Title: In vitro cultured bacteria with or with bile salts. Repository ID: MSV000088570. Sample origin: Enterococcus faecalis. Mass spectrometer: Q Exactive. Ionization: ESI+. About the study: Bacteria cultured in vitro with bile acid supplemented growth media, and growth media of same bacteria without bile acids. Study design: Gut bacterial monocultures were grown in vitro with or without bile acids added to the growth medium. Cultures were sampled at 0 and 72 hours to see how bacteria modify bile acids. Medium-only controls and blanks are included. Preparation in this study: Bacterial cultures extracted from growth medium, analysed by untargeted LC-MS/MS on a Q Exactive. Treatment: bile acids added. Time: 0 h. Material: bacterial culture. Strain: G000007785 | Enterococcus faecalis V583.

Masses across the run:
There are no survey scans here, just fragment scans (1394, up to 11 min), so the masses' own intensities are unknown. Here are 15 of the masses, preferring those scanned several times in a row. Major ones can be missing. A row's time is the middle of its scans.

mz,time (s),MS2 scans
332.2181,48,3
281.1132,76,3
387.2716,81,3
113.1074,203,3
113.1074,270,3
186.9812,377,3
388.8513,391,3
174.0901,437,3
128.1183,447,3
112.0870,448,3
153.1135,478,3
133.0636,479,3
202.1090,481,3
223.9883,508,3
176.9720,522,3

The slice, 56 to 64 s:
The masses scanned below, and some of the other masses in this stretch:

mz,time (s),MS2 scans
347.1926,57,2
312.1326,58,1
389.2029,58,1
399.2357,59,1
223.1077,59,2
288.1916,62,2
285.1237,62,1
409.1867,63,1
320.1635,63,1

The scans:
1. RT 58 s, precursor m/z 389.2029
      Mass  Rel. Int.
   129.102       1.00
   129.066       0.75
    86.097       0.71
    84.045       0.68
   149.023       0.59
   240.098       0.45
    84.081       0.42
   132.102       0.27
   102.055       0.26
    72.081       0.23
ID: Likely formula C16H28N4O7 ([M+H]+, ion C16H29N4O7+). Confidence 1.00.
Peak assignments:
- 72.081: C4H10N+
- 84.045: C4H6NO+
- 84.081: C5H10N+
- 86.097: C5H12N+
- 102.055: C4H8NO2+
- 129.066: C5H9N2O2+
- 129.102: C6H13N2O+
- 132.102: C6H14NO2+
- 149.023: C8H5O3+
- 240.098: C10H14N3O4+ (C6H15NO3 lost)
Ranked candidates for C16H28N4O7 [M+H]+:
- Gln-Glu-Ile, CCC(C)C(NC(=O)C(CCC(=O)O)NC(=O)C(N)CCC(N)=O)C(=O)O, p=0.07
- Gln-Glu-Leu, CC(C)CC(NC(=O)C(CCC(=O)O)NC(=O)C(N)CCC(N)=O)C(=O)O, p=0.06
- Glu-Gln-Leu, CC(C)CC(NC(=O)C(CCC(N)=O)NC(=O)C(N)CCC(=O)O)C(=O)O, p=0.03
- other, p=0.84

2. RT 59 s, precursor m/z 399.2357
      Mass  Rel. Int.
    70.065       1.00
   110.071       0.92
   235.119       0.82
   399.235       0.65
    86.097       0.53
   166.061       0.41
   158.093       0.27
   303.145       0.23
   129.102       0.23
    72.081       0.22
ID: [M+H]+ of C17H30N6O5; a weak lead is Pyroglutamylisoleucylarginine, CCC(C)C(NC(=O)C1CCC(=O)N1)C(=O)NC(CCCN=C(N)N)C(=O)O or something close to it. Confidence 0.51.
Peak assignments:
- 70.065: C4H8N+
- 72.081: C4H10N+
- 86.097: C5H12N+
- 110.071: C5H8N3+
- 129.102: C6H13N2O+
- 158.093: C6H12N3O2+
- 166.061: C7H8N3O2+
- 235.119: C11H15N4O2+ (C6H16N2O3 lost)
- 303.145: C15H19N4O3+
- 399.235: C17H31N6O5+ (precursor)

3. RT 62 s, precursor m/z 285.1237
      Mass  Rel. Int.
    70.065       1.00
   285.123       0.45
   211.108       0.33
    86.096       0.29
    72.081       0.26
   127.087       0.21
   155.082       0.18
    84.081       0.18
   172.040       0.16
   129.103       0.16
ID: Best ion formula, uncertain: C11H22N2NaO3S+. Another ion of the same compound would help confirm this. Confidence 0.66.
Peak assignments:
- 70.065: C4H8N+
- 72.081: C4H10N+
- 84.081: C5H10N+
- 86.096: C5H12N+ (C6H10NNaO3S lost)
- 127.087: C6H11N2O+ (C5H11NaO2S lost)
- 129.103: C6H13N2O+ (C5H9NaO2S lost)
- 155.082: C7H11N2O2+
- 172.040: C5H11NNaO2S+ (C6H11NO lost)
- 285.123: C11H22N2NaO3S+ (precursor)

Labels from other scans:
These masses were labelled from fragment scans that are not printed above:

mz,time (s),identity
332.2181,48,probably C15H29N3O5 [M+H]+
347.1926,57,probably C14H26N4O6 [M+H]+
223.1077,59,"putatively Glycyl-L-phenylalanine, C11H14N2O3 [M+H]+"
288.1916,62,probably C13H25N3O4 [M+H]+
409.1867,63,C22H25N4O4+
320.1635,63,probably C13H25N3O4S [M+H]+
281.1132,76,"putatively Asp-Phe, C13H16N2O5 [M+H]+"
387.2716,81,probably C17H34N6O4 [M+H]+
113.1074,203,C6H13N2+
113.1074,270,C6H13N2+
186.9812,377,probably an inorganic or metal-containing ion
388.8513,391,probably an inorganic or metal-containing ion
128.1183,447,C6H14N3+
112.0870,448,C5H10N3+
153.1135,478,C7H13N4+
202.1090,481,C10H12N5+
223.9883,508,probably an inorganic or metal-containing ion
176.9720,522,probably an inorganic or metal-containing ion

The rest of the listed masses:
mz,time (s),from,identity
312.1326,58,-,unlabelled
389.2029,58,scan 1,probably C16H28N4O7 [M+H]+
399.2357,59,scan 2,"tentatively Pyroglutamylisoleucylarginine or an isomer, C17H30N6O5 [M+H]+"
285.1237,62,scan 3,tentatively C11H22N2NaO3S+
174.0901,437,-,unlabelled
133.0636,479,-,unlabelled